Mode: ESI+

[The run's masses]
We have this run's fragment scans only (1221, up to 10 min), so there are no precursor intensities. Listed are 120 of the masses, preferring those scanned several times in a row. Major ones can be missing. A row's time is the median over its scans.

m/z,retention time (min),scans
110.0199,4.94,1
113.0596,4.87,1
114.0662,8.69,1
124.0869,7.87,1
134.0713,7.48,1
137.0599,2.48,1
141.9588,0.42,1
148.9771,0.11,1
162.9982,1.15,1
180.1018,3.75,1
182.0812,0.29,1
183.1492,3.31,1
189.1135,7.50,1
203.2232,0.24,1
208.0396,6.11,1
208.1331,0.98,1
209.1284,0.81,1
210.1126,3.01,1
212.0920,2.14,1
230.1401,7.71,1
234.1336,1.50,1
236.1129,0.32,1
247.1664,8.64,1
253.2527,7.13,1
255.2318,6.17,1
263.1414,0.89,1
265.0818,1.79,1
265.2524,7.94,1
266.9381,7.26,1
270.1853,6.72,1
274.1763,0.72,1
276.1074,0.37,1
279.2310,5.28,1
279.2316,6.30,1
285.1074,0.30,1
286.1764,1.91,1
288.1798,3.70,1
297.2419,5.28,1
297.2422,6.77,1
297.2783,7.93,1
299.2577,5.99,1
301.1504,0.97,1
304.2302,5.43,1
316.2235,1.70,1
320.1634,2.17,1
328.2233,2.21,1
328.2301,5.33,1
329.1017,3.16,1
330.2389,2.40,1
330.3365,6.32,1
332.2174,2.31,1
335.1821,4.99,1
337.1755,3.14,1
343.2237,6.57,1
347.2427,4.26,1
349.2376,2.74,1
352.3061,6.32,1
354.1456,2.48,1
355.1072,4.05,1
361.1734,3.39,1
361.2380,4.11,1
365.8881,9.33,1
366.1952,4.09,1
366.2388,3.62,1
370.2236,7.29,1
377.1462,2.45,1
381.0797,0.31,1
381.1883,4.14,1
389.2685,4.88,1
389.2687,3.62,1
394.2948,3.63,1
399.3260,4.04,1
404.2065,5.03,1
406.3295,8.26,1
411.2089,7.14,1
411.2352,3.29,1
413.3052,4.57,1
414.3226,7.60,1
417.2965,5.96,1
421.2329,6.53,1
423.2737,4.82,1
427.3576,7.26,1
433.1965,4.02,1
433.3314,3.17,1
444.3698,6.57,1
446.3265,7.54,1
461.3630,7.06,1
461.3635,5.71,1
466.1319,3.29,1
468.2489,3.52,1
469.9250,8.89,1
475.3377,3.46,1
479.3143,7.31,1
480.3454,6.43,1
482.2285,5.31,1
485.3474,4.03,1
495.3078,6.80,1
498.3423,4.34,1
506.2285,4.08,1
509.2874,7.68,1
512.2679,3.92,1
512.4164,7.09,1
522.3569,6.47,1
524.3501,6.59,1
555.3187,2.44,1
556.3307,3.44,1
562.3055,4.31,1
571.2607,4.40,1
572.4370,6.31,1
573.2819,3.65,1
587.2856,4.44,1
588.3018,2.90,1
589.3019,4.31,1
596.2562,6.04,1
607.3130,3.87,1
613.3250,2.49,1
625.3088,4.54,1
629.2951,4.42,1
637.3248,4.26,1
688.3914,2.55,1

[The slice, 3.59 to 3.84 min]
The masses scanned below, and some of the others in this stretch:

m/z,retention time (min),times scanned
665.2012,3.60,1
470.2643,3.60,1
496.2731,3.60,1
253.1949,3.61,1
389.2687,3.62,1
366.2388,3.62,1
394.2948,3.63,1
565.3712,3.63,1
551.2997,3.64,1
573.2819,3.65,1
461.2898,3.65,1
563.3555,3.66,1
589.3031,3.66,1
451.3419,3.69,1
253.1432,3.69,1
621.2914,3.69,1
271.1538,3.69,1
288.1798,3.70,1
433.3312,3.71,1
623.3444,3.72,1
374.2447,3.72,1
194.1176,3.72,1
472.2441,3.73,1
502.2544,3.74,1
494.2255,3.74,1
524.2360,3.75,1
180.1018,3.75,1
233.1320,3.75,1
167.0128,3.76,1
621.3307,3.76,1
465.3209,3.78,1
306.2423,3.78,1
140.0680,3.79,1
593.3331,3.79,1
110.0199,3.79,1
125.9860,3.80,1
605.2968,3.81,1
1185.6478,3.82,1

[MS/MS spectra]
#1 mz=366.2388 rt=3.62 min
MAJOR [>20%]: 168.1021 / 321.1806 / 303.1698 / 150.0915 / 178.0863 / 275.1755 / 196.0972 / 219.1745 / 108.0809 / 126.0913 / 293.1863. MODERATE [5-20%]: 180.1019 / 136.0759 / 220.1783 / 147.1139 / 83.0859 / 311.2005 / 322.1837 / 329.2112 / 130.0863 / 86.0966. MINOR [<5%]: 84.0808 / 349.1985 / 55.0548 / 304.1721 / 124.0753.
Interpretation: Mass differences fit C2H7N to 321.1806, C3H9NO2 to 275.1755. Ranked ion formulas (unconfirmed): C19H32N3O4+, score 0.59. Top candidate: [M+H]+ of C19H31N3O4. Assuming C19H32N3O4+: fragments: 321.1806 C17H25N2O4+, 303.1698 C17H23N2O3+, 293.1863 C16H25N2O3+, 275.1755 C16H23N2O2+, 219.1745 C15H23O+, 196.0972 C10H14NO3+, 180.1019 C10H14NO2+, 178.0863 C10H12NO2+, 168.1021 C9H14NO2+, 150.0915 C9H12NO+, 147.1139 C6H15N2O2+, 136.0759 C8H10NO+, 130.0863 C6H12NO2+, 126.0913 C7H12NO+, 124.0753 C7H10NO+, 108.0809 C7H10N+, 86.0966 C5H12N+, 84.0808 C5H10N+, 83.0859 C6H11+, 55.0548 C4H7+.

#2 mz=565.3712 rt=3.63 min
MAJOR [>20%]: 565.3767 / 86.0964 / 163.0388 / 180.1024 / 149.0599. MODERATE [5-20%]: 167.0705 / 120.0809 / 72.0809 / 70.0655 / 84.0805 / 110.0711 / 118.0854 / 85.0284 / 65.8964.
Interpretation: By mass alone: 120.0809 C8H10N+, 110.0711 C5H8N3+, 86.0964 C5H12N+, 85.0284 C4H5O2+, 84.0805 C5H10N+, 72.0809 C4H10N+, 70.0655 C4H8N+. Commonly read as 120.0809 (phenylalanine immonium), 110.0711 (histidine immonium), 86.0964 (leucine or isoleucine immonium), though other structures fit.

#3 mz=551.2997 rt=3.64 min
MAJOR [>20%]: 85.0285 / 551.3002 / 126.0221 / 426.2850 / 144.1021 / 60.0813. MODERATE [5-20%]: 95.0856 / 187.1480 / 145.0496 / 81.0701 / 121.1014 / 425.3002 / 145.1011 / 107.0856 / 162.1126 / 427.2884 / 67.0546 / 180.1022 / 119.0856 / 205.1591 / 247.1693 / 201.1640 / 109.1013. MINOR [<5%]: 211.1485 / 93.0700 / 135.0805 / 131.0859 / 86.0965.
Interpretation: By mass alone: 162.1126 C7H16NO3+, 145.1011 C11H13+, 144.1021 C7H14NO2+, 121.1014 C9H13+, 119.0856 C9H11+, 109.1013 C8H13+, 107.0856 C8H11+, 95.0856 C7H11+, 85.0285 C4H5O2+, 81.0701 C6H9+, 67.0546 C5H7+, 60.0813 C3H10N+. Commonly read as 85.0285 (the acylcarnitine marker), though other structures fit. Ranked ion formulas (unconfirmed): C25H47N2O9S+, score 0.09.

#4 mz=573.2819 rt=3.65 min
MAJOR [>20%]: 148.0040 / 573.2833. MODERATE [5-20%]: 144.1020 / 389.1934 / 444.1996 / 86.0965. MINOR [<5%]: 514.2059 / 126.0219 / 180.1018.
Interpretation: By mass alone: 144.1020 C7H14NO2+, 86.0965 C5H12N+.

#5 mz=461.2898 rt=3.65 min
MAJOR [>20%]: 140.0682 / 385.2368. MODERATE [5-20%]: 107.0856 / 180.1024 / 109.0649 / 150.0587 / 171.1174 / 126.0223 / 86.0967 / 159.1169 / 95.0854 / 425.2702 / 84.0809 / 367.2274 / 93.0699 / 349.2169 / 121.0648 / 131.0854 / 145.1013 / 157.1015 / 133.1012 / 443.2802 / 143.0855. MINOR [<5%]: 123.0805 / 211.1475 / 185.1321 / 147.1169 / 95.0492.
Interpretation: Mass differences fit 2 H2O to 425.2702. By mass alone: 171.1174 C13H15+, 159.1169 C12H15+, 157.1015 C12H13+, 145.1013 C11H13+, 143.0855 C11H11+, 133.1012 C10H13+, 131.0854 C10H11+, 121.0648 C8H9O+, 109.0649 C7H9O+, 107.0856 C8H11+, 95.0854 C7H11+, 93.0699 C7H9+, 86.0967 C5H12N+, 84.0809 C5H10N+.

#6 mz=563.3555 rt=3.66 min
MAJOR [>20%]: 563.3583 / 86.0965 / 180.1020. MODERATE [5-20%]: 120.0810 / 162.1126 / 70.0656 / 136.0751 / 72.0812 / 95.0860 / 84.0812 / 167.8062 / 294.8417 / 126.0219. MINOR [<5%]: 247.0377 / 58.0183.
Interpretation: By mass alone: 162.1126 C7H16NO3+, 120.0810 C8H10N+, 95.0860 C7H11+, 86.0965 C5H12N+, 84.0812 C5H10N+, 72.0812 C4H10N+, 70.0656 C4H8N+. Commonly read as 120.0810 (phenylalanine immonium), 86.0965 (leucine or isoleucine immonium), 84.0812 (lysine or pipecolate immonium), though other structures fit.

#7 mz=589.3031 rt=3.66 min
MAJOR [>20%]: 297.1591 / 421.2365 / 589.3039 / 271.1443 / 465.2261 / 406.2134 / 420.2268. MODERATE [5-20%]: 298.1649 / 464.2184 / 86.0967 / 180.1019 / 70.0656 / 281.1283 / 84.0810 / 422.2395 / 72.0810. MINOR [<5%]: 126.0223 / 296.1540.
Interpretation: C33H41N4O6+; most likely C33H40N4O6 as [M+H]+. No structure assigned. (p = 0.72). Likely class: Tetrapyrroles and derivatives.
Peak assignments: 589.3039 precursor; 464.2184 C26H30N3O5+; 420.2268 C25H30N3O3+; 406.2134 C24H28N3O3+; 297.1591 C18H21N2O2+; 281.1283 C17H17N2O2+; 271.1443 C16H19N2O2+; 180.1019 C10H14NO2+; 86.0967 C5H12N+; 84.0810 C5H10N+; 72.0810 C4H10N+; 70.0656 C4H8N+
Chance of each structure for C33H40N4O6 [M+H]+: C=CC1=C(C)C(CC2=NC(=Cc3[nH]c(CC4NC(=O)C(C)=C4CC)c(C)c3CCC(=O)O)C(CCC(=O)O)=C2C)NC1=O, p=15%; other, p=85%

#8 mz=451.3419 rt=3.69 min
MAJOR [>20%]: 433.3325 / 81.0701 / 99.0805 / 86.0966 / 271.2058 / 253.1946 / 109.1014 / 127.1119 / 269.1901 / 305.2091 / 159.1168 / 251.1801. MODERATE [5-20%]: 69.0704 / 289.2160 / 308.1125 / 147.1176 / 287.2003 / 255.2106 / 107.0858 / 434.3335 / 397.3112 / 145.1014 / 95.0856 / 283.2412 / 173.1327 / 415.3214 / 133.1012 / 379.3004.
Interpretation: Mass differences fit H2O to 433.3325, 2 H2O to 415.3214, 3 H2O to 397.3112. By mass alone: 173.1327 C13H17+, 159.1168 C12H15+, 147.1176 C11H15+, 145.1014 C11H13+, 133.1012 C10H13+, 127.1119 C8H15O+, 109.1014 C8H13+, 107.0858 C8H11+, 99.0805 C6H11O+, 95.0856 C7H11+, 86.0966 C5H12N+, 81.0701 C6H9+, 69.0704 C5H9+. Commonly read as 86.0966 (leucine or isoleucine immonium), though other structures fit. Ranked ion formulas (unconfirmed): C28H43N4O+, score 0.48.

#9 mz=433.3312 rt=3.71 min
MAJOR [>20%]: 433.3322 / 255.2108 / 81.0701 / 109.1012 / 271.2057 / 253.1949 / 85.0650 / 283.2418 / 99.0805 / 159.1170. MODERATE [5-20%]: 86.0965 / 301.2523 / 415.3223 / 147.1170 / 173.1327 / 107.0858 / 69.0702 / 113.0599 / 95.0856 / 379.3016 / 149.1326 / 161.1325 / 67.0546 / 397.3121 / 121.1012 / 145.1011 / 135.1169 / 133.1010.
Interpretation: Mass differences fit H2O to 415.3223. By mass alone: 173.1327 C13H17+, 161.1325 C12H17+, 159.1170 C12H15+, 149.1326 C11H17+, 147.1170 C11H15+, 145.1011 C11H13+, 135.1169 C10H15+, 133.1010 C10H13+, 121.1012 C9H13+, 113.0599 C6H9O2+, 109.1012 C8H13+, 107.0858 C8H11+, 99.0805 C6H11O+, 95.0856 C7H11+, 86.0965 C5H12N+, 85.0650 C5H9O+, 81.0701 C6H9+, 69.0702 C5H9+, 67.0546 C5H7+. Commonly read as 86.0965 (leucine or isoleucine immonium), though other structures fit.

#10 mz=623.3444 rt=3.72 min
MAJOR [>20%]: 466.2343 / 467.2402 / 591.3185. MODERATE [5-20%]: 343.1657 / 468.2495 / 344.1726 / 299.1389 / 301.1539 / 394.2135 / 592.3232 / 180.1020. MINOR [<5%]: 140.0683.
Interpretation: Ion formula probably C34H47N4O7+. (p = 0.66).
Peak assignments: 591.3185 C33H43N4O6+ (CH4O lost); 468.2495 C26H34N3O5+; 466.2343 C26H32N3O5+; 394.2135 C23H28N3O3+; 344.1726 C19H24N2O4+•; 343.1657 C19H23N2O4+; 301.1539 C17H21N2O3+; 299.1389 C17H19N2O3+; 180.1020 C10H14NO2+

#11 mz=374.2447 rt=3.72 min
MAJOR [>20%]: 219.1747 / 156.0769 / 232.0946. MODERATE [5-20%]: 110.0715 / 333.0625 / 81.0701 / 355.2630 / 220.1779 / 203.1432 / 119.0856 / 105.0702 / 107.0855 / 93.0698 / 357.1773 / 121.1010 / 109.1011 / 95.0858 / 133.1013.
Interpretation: C21H32N3O3+; most likely C21H31N3O3 as [M+H]+. No structure assigned. (p = 0.87). Likely class: Carboxylic acids and derivatives. This scan alone may not settle the call.
Peak assignments: 219.1747 C15H23O+; 203.1432 C14H19O+; 156.0769 C6H10N3O2+; 133.1013 C10H13+; 121.1010 C9H13+; 119.0856 C9H11+; 110.0715 C5H8N3+; 109.1011 C8H13+; 107.0855 C8H11+; 105.0702 C8H9+; 95.0858 C7H11+; 93.0698 C7H9+; 81.0701 C6H9+
Chance of each structure for C21H31N3O3 [M+H]+: CC(C)(C)c1cc(CNC(Cc2cnc[nH]2)C(=O)O)cc(C(C)(C)C)c1O (in silico), p=16%; other, p=84%

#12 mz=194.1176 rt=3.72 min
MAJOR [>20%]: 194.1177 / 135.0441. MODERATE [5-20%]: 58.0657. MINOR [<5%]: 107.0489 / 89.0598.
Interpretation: [M]+ of C11H16NO2; best candidate, uncertain: (4-carboxyphenyl)methyl-trimethylazanium, C[N+](C)(C)Cc1ccc(C(=O)O)cc1. (p = 0.58).
Peak assignments: 194.1177 precursor; 135.0441 C8H7O2+ (C3H9N lost); 107.0489 C7H7O+ (C4H9NO lost); 58.0657 C3H8N+
Chance of each structure for C11H16NO2 [M]+: (4-carboxyphenyl)methyl-trimethylazanium, C[N+](C)(C)Cc1ccc(C(=O)O)cc1, p=58%; (3-carboxyphenyl)methyl-trimethylazanium, C[N+](C)(C)Cc1cccc(C(=O)O)c1, p=6%; other, p=36%

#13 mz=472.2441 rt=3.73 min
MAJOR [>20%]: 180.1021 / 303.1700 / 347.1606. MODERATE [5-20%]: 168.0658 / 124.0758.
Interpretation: Ion formula probably C25H34N3O6+. Another ion of the same compound would help confirm this. (p = 0.64).
Peak assignments: 347.1606 C18H23N2O5+; 303.1700 C17H23N2O3+; 180.1021 C10H14NO2+; 168.0658 C8H10NO3+; 124.0758 C7H10NO+

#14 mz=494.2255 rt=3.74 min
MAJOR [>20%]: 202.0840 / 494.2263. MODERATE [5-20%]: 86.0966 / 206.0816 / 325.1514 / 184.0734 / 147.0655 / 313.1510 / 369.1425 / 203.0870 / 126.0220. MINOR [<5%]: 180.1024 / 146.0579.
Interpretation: Ion formula probably C25H33N3NaO6+. Another ion of the same compound would help confirm this. (p = 0.72).
Peak assignments: 494.2263 precursor; 369.1425 C18H22N2NaO5+; 325.1514 C17H22N2NaO3+; 206.0816 C11H12NO3+; 202.0840 C10H13NNaO2+; 180.1024 C10H14NO2+; 147.0655 C6H11O4+; 146.0579 C7H9NNaO+; 86.0966 C5H12N+

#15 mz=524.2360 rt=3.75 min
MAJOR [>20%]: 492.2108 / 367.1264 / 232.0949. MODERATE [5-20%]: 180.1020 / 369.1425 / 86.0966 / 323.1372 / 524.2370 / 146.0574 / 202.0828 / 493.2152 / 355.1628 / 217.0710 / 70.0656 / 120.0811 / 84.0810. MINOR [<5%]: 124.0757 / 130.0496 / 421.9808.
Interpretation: Mass differences fit CH4O to 492.2108. By mass alone: 120.0811 C8H10N+, 86.0966 C5H12N+, 84.0810 C5H10N+, 70.0656 C4H8N+.

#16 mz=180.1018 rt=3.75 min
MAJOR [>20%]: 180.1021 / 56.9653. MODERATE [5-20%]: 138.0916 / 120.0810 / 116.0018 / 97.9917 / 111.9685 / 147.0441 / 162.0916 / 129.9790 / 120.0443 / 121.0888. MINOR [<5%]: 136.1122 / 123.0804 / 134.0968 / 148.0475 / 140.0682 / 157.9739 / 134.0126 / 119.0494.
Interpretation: The ion is C10H14NO2+.

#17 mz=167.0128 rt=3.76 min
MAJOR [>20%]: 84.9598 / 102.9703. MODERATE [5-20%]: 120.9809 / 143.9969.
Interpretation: Likely inorganic or metal-containing ion. (p = 0.80)

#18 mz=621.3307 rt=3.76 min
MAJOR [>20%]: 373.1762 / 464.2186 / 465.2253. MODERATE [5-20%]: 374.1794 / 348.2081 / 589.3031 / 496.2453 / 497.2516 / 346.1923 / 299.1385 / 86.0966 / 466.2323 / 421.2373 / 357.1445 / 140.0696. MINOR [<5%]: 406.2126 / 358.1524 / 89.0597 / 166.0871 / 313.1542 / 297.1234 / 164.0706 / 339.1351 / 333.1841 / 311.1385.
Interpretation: Ion formula probably C34H45N4O7+. (p = 0.74).
Peak assignments: 589.3031 C33H41N4O6+ (CH4O lost); 496.2453 C27H34N3O6+; 466.2323 C26H32N3O5+; 465.2253 C26H31N3O5+•; 464.2186 C26H30N3O5+; 421.2373 C27H33O4+; 406.2126 C24H28N3O3+; 373.1762 C20H25N2O5+; 357.1445 C19H21N2O5+; 348.2081 C22H26N3O+; 346.1923 C22H24N3O+; 339.1351 C19H19N2O4+; 313.1542 C18H21N2O3+; 311.1385 C18H19N2O3+; 299.1385 C17H19N2O3+; 297.1234 C17H17N2O3+; 166.0871 C9H12NO2+; 164.0706 C9H10NO2+; 86.0966 C5H12N+

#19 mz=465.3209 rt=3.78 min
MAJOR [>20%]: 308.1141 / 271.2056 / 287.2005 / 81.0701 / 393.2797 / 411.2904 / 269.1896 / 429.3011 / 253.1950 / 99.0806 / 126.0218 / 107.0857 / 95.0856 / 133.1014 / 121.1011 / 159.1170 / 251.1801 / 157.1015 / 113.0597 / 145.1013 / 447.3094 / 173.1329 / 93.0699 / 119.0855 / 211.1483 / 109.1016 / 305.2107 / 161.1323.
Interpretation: Mass differences fit H2O to 447.3094, 2 H2O to 429.3011, 3 H2O to 411.2904. By mass alone: 173.1329 C13H17+, 161.1323 C12H17+, 159.1170 C12H15+, 157.1015 C12H13+, 145.1013 C11H13+, 133.1014 C10H13+, 121.1011 C9H13+, 119.0855 C9H11+, 113.0597 C6H9O2+, 109.1016 C8H13+, 107.0857 C8H11+, 99.0806 C6H11O+, 95.0856 C7H11+, 93.0699 C7H9+, 81.0701 C6H9+.

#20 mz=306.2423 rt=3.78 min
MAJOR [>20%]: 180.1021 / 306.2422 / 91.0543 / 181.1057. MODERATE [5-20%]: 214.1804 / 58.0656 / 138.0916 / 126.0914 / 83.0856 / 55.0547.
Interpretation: C19H32NO2+; most likely C19H32NO2 as [M]+. No structure assigned. This scan alone may not settle the call. (p = 0.73).
Peak assignments: 306.2422 precursor; 214.1804 C12H24NO2+ (C7H8 lost); 180.1021 C10H14NO2+; 138.0916 C8H12NO+; 126.0914 C7H12NO+; 91.0543 C7H7+; 83.0856 C6H11+; 58.0656 C3H8N+; 55.0547 C4H7+
Chance of each structure for C19H32NO2 [M]+: C[N+](C)(CCCCCCCCCC(=O)O)Cc1ccccc1 (in silico), p=15%; other, p=85%

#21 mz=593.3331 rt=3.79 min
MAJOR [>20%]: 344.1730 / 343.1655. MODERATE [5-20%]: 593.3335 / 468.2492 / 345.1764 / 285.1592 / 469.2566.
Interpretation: C33H45N4O6+; most likely C33H44N4O6 as [M+H]+. No structure assigned. (p = 0.74). Likely class: Tetrapyrroles and derivatives.
Peak assignments: 593.3335 precursor; 468.2492 C26H34N3O5+; 344.1730 C19H24N2O4+•; 343.1655 C19H23N2O4+; 285.1592 C17H21N2O2+
Chance of each structure for C33H44N4O6 [M+H]+: CCC1=C(C)C(Cc2[nH]c(C=C3N=C(CC4NC(=O)C(C)C4CC)C(C)=C3CCC(=O)O)c(CCC(=O)O)c2C)NC1=O (in silico), p=16%; other, p=84%

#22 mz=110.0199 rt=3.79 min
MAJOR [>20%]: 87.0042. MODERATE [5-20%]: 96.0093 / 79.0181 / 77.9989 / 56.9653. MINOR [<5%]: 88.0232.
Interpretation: Likely inorganic or metal-containing ion. This scan alone may not settle the call. (p = 0.90)

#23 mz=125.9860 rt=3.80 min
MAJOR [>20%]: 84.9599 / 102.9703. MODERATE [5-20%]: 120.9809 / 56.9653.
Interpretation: Likely calcium adduct ion: CaC3H4NO2+. (p = 0.65)

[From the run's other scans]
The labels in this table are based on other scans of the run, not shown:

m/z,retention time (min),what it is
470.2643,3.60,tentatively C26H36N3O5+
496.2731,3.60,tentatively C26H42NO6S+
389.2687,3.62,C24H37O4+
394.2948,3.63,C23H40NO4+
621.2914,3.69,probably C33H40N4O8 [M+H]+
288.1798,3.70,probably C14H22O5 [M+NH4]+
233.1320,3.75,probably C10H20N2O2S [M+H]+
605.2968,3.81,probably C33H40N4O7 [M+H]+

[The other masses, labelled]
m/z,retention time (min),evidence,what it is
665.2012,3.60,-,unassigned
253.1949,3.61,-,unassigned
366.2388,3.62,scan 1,unassigned
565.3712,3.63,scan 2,unassigned
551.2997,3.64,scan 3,unassigned
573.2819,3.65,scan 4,unassigned
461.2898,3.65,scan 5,unassigned
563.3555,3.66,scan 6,unassigned
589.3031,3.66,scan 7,probably C33H40N4O6 [M+H]+
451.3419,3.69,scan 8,unassigned
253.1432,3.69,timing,probably [M+H-H2O]+ of the molecule that gives 288.1798 (C14H22O5)
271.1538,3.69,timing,probably [M+H]+ of the molecule that gives 288.1798 (C14H22O5)
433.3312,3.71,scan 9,unassigned
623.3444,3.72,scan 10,tentatively C34H47N4O7+
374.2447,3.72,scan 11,probably C21H31N3O3 [M+H]+
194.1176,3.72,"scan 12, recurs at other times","tentatively (4-carboxyphenyl)methyl-trimethylazanium, C11H16NO2 [M]+, usually a lab contaminant (perhaps background, or a peak's tail)"
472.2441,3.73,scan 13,tentatively C25H34N3O6+
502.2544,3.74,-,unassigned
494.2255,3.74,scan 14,tentatively C25H33N3NaO6+
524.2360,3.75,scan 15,unassigned
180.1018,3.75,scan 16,probably C10H14NO2+
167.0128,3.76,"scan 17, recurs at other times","probably an inorganic or metal-containing ion (perhaps background, or a peak's tail)"
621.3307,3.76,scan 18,tentatively C34H45N4O7+
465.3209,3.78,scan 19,unassigned
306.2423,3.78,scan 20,probably C19H32NO2 [M]+
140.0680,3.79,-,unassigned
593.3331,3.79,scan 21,probably C33H44N4O6 [M+H]+
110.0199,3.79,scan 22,probably an inorganic or metal-containing ion
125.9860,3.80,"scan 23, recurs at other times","probably a calcium adduct ion (perhaps background, or a peak's tail)"
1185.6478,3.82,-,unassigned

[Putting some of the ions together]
- At 3.70 min, 3 masses probably come from one molecule, C14H22O5: 288.1798 [M+NH4]+, 271.1538 [M+H]+ and 253.1432 [M+H-H2O]+.